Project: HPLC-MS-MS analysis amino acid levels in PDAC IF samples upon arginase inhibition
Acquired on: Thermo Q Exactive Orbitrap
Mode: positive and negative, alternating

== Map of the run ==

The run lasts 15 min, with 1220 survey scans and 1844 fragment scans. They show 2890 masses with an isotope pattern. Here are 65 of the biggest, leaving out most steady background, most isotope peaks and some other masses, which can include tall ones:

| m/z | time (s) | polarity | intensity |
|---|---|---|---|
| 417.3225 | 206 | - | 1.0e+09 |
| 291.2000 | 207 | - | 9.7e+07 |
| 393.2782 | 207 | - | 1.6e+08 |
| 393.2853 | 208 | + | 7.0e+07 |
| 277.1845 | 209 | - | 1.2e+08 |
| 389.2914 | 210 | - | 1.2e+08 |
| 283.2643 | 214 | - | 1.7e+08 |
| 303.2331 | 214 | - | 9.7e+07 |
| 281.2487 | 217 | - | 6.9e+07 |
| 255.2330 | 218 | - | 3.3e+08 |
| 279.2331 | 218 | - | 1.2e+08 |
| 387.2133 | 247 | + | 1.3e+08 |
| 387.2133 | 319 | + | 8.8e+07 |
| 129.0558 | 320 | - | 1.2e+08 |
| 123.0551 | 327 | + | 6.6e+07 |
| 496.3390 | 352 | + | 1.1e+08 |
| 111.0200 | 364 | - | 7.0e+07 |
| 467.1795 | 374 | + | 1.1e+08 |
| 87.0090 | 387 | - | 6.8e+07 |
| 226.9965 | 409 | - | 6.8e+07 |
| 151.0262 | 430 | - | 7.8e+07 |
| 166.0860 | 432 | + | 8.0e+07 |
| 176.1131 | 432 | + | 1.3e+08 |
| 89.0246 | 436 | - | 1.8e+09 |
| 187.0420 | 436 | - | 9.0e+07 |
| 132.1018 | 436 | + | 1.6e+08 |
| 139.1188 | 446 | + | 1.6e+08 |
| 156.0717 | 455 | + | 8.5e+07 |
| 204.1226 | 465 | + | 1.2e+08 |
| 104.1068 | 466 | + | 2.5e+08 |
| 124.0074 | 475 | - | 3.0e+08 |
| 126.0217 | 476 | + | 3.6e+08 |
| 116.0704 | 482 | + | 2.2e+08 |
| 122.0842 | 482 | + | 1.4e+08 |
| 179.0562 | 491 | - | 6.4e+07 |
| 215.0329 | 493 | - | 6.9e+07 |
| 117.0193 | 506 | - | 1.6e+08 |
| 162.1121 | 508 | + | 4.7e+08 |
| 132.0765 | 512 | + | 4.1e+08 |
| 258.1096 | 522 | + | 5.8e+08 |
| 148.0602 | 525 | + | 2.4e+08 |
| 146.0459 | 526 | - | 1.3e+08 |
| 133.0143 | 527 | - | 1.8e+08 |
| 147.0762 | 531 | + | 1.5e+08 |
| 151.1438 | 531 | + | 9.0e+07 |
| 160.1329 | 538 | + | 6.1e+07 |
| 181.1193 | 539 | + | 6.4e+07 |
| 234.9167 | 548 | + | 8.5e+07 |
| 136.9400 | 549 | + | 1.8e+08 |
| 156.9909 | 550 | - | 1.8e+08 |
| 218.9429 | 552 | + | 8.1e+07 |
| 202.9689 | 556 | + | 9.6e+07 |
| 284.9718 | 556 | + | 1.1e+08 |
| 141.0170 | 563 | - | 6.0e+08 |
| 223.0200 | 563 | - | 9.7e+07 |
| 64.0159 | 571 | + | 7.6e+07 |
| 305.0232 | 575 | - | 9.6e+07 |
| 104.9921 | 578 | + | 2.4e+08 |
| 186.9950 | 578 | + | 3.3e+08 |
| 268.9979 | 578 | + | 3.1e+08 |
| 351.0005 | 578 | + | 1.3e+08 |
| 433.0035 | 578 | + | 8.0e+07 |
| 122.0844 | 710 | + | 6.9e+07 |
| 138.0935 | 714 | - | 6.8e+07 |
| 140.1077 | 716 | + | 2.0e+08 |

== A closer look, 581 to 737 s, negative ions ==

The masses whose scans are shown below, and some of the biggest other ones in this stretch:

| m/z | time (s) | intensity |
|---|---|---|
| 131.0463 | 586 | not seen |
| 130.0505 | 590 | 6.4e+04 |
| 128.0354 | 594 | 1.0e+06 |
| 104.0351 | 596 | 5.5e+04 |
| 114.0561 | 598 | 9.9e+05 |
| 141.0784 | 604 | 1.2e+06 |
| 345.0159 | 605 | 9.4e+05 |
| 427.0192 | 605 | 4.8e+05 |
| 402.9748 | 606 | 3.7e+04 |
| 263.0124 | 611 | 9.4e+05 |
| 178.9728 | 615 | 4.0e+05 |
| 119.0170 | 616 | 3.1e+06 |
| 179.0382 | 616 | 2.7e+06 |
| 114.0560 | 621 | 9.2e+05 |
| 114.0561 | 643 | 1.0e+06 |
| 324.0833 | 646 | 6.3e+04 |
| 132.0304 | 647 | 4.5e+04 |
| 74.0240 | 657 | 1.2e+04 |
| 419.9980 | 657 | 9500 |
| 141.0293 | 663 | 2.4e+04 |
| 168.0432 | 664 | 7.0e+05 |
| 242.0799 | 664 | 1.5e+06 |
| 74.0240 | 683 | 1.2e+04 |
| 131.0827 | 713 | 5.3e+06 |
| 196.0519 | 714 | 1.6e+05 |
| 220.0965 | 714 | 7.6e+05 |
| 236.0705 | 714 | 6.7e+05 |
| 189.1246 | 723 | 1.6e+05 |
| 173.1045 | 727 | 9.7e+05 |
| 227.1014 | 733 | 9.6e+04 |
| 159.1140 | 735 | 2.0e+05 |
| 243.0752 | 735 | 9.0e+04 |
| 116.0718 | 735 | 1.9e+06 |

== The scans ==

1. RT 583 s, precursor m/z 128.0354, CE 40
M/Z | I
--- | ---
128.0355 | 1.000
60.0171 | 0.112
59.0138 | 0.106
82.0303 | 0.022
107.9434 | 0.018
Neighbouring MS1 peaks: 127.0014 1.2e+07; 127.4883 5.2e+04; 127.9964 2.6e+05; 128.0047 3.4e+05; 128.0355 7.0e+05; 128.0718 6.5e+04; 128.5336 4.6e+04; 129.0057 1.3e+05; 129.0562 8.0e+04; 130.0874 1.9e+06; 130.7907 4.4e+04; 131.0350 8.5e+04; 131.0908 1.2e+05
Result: Ion formula probably C5H6NO3-. The spectrum may be mixed.

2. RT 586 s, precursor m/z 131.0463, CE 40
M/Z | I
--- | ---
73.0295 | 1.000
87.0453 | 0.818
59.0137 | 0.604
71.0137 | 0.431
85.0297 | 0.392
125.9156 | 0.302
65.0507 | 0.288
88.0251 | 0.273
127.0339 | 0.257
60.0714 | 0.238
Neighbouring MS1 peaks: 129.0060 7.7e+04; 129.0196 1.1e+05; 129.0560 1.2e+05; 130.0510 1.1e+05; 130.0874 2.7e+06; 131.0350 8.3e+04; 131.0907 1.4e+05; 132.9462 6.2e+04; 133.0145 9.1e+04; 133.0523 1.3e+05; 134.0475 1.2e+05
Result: Ion C4H7N2O3-, likely [M-H]- of C4H8N2O3; structure open.

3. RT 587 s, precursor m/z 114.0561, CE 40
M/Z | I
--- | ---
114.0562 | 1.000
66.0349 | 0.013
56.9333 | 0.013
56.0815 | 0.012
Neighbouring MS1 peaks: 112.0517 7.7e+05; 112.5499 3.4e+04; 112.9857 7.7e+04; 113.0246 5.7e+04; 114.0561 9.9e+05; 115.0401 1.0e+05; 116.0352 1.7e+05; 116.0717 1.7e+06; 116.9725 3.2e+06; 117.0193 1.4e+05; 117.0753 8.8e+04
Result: The ion is C5H8NO2-. This scan alone may not settle the call.

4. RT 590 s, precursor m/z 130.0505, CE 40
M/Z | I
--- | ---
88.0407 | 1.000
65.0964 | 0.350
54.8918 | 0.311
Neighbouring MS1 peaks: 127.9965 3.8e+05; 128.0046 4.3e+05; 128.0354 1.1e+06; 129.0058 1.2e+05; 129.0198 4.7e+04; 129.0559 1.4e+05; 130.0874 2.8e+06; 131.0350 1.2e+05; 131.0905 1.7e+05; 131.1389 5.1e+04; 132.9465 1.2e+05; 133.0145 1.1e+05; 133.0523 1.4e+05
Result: Ion formula probably C5H8NO3-. The spectrum may be mixed.
Annotated peaks: 88.0407: C3H6NO2- loss of C2H2O

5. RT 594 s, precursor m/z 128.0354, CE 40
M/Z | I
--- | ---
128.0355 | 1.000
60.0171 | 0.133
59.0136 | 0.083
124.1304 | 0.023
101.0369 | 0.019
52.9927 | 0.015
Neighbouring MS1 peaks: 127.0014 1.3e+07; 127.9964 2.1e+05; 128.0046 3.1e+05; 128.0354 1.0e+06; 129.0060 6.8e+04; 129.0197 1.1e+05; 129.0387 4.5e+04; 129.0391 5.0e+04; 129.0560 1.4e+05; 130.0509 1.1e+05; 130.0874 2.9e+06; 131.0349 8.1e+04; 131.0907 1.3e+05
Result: Ion formula probably C5H6NO3-. This scan alone may not settle the call.

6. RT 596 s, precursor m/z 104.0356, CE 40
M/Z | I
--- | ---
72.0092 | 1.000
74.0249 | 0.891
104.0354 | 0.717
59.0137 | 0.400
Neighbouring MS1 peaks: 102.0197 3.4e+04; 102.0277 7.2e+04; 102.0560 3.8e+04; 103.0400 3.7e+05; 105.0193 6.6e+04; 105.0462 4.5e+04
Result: Likely SERINE, NC(CO)C(=O)O (C3H7NO3, [M-H]-). Class: Carboxylic acids and derivatives.
Annotated peaks: 59.0137: C2H3O2- acetate or sugar cross-ring ion; 72.0092: C2H2NO2- loss of CH4O; 74.0249: C2H4NO2- glycinate; 104.0354: C3H6NO3- (precursor)
Structure candidates for C3H7NO3 [M-H]-, most likely first: 0.88 SERINE, NC(CO)C(=O)O; 0.12 other

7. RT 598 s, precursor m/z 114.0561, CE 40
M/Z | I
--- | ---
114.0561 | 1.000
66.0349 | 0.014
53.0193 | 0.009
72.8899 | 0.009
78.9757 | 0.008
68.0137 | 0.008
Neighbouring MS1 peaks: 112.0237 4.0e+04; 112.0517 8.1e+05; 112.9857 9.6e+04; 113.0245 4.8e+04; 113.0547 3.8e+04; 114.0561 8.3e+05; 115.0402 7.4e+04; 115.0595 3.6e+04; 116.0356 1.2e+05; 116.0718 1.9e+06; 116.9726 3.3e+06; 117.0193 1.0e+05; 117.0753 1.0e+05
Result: Ion formula probably C5H8NO2-. This scan alone may not settle the call.

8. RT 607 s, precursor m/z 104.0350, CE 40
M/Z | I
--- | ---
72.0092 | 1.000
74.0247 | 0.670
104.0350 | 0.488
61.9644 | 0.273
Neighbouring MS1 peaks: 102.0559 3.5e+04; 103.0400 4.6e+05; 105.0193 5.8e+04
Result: Likely SERINE, NC(CO)C(=O)O (C3H7NO3, [M-H]-). Class: Carboxylic acids and derivatives. This scan alone may not settle the call.
Annotated peaks: 72.0092: C2H2NO2- loss of CH4O; 74.0247: C2H4NO2- glycinate; 104.0350: C3H6NO3- (precursor)
Structure candidates for C3H7NO3 [M-H]-, most likely first: 0.83 SERINE, NC(CO)C(=O)O; 0.17 other

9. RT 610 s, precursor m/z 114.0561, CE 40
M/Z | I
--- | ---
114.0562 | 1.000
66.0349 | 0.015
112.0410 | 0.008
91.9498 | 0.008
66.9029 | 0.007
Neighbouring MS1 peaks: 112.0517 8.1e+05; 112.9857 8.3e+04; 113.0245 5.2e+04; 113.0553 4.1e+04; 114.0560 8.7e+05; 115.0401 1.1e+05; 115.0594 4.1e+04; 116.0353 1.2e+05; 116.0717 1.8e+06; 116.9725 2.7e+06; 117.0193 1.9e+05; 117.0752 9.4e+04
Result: Ion formula probably C5H8NO2-.

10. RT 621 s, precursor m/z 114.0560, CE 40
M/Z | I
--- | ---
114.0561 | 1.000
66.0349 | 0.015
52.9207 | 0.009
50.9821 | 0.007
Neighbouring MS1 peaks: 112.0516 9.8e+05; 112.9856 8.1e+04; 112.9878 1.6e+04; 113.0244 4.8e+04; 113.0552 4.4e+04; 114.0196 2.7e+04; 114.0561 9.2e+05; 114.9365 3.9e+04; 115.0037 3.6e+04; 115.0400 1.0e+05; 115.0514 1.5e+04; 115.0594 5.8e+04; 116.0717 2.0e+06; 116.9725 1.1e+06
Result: The ion is C5H8NO2-. This scan alone may not settle the call.

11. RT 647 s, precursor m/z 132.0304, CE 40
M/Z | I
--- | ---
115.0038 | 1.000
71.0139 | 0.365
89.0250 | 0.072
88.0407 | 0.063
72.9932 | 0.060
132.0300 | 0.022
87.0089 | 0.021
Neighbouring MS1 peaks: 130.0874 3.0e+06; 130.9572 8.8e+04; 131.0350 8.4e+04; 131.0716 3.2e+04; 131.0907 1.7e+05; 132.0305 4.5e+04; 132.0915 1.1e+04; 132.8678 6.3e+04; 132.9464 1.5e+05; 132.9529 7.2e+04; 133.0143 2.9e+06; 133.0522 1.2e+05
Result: Precursor loses NH3 to 115.0038. Small ions: 115.0038 C4H3O4-, 88.0407 C3H6NO2-, 72.9932 C2HO3-, 71.0139 C3H3O2-.

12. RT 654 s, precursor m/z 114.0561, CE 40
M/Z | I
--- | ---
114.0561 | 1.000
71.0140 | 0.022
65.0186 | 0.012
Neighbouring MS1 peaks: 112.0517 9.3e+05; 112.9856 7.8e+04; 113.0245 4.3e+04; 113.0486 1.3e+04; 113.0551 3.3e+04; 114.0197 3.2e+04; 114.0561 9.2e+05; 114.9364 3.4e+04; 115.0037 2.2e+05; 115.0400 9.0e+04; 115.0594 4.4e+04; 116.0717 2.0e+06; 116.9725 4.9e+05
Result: Ion C5H8NO2-, likely [M-H]- of C5H9NO2; structure open. This scan alone may not settle the call.
Annotated peaks: 71.0140: C3H3O2- loss of C2H5N; 114.0561: C5H8NO2- (precursor)
Structure candidates for C5H9NO2 [M-H]-, most likely first: 0.25 Proline, O=C(O)C1CCCN1; 0.10 4-methylazetidine-2-carboxylic acid, CC1CC(C(=O)O)N1; 0.07 3-aminocyclobutane-1-carboxylic acid, NC1CC(C(=O)O)C1; 0.04 1-methylazetidine-2-carboxylic acid, CN1CCC1C(=O)O; 0.04 2-(ethenylamino)propanoic acid, C=CNC(C)C(=O)O; 0.50 other

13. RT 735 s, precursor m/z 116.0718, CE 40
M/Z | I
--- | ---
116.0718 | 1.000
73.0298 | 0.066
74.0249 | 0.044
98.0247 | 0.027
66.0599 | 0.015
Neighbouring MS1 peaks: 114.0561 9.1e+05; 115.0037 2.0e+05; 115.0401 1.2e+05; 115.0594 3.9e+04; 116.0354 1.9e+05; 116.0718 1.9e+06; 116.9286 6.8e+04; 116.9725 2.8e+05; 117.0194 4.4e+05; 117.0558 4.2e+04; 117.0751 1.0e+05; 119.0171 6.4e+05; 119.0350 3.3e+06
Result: Ion formula probably C5H10NO2-. Class: Carboxylic acids and derivatives.
Annotated peaks: 73.0298: C3H5O2- loss of C2H5N; 74.0249: C2H4NO2- loss of C3H6; 116.0718: C5H10NO2- (precursor)

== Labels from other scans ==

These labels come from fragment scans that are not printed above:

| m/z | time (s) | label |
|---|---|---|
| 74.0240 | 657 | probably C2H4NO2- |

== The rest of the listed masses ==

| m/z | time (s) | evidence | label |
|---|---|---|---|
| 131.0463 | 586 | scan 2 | probably C4H8N2O3 [M-H]- (not in the survey scan, so doubtful) |
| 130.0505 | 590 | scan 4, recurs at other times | tentatively C5H8NO3- (the spectrum may be mixed) (perhaps background, or a peak's tail) |
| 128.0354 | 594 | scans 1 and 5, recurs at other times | tentatively C5H6NO3- (the spectrum may be mixed) (perhaps background, or a peak's tail) |
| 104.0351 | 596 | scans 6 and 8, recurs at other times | likely SERINE, C3H7NO3 [M-H]- (perhaps background, or a peak's tail) |
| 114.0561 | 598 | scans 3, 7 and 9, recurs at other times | probably C5H8NO2- (perhaps background, or a peak's tail) |
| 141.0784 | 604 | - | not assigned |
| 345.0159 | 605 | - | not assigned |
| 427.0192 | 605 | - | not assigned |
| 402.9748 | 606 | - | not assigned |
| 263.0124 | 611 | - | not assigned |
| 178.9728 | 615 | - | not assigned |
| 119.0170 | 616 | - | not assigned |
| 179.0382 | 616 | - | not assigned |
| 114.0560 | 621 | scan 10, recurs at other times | probably C5H8NO2- (perhaps background, or a peak's tail) |
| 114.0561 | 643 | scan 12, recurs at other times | probably C5H9NO2 [M-H]- (perhaps background, or a peak's tail) |
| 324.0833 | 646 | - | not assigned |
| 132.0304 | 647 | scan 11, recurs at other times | not assigned (perhaps background, or a peak's tail) |
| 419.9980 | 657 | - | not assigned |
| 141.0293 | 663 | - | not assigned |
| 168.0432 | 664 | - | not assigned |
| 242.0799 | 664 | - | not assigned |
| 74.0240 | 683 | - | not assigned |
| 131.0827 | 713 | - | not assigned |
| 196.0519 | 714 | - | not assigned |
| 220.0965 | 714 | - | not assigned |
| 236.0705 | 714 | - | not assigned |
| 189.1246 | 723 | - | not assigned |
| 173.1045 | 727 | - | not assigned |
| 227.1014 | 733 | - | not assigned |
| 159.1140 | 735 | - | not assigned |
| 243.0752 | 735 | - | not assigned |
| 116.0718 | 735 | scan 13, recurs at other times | tentatively C5H10NO2- (perhaps background, or a peak's tail) |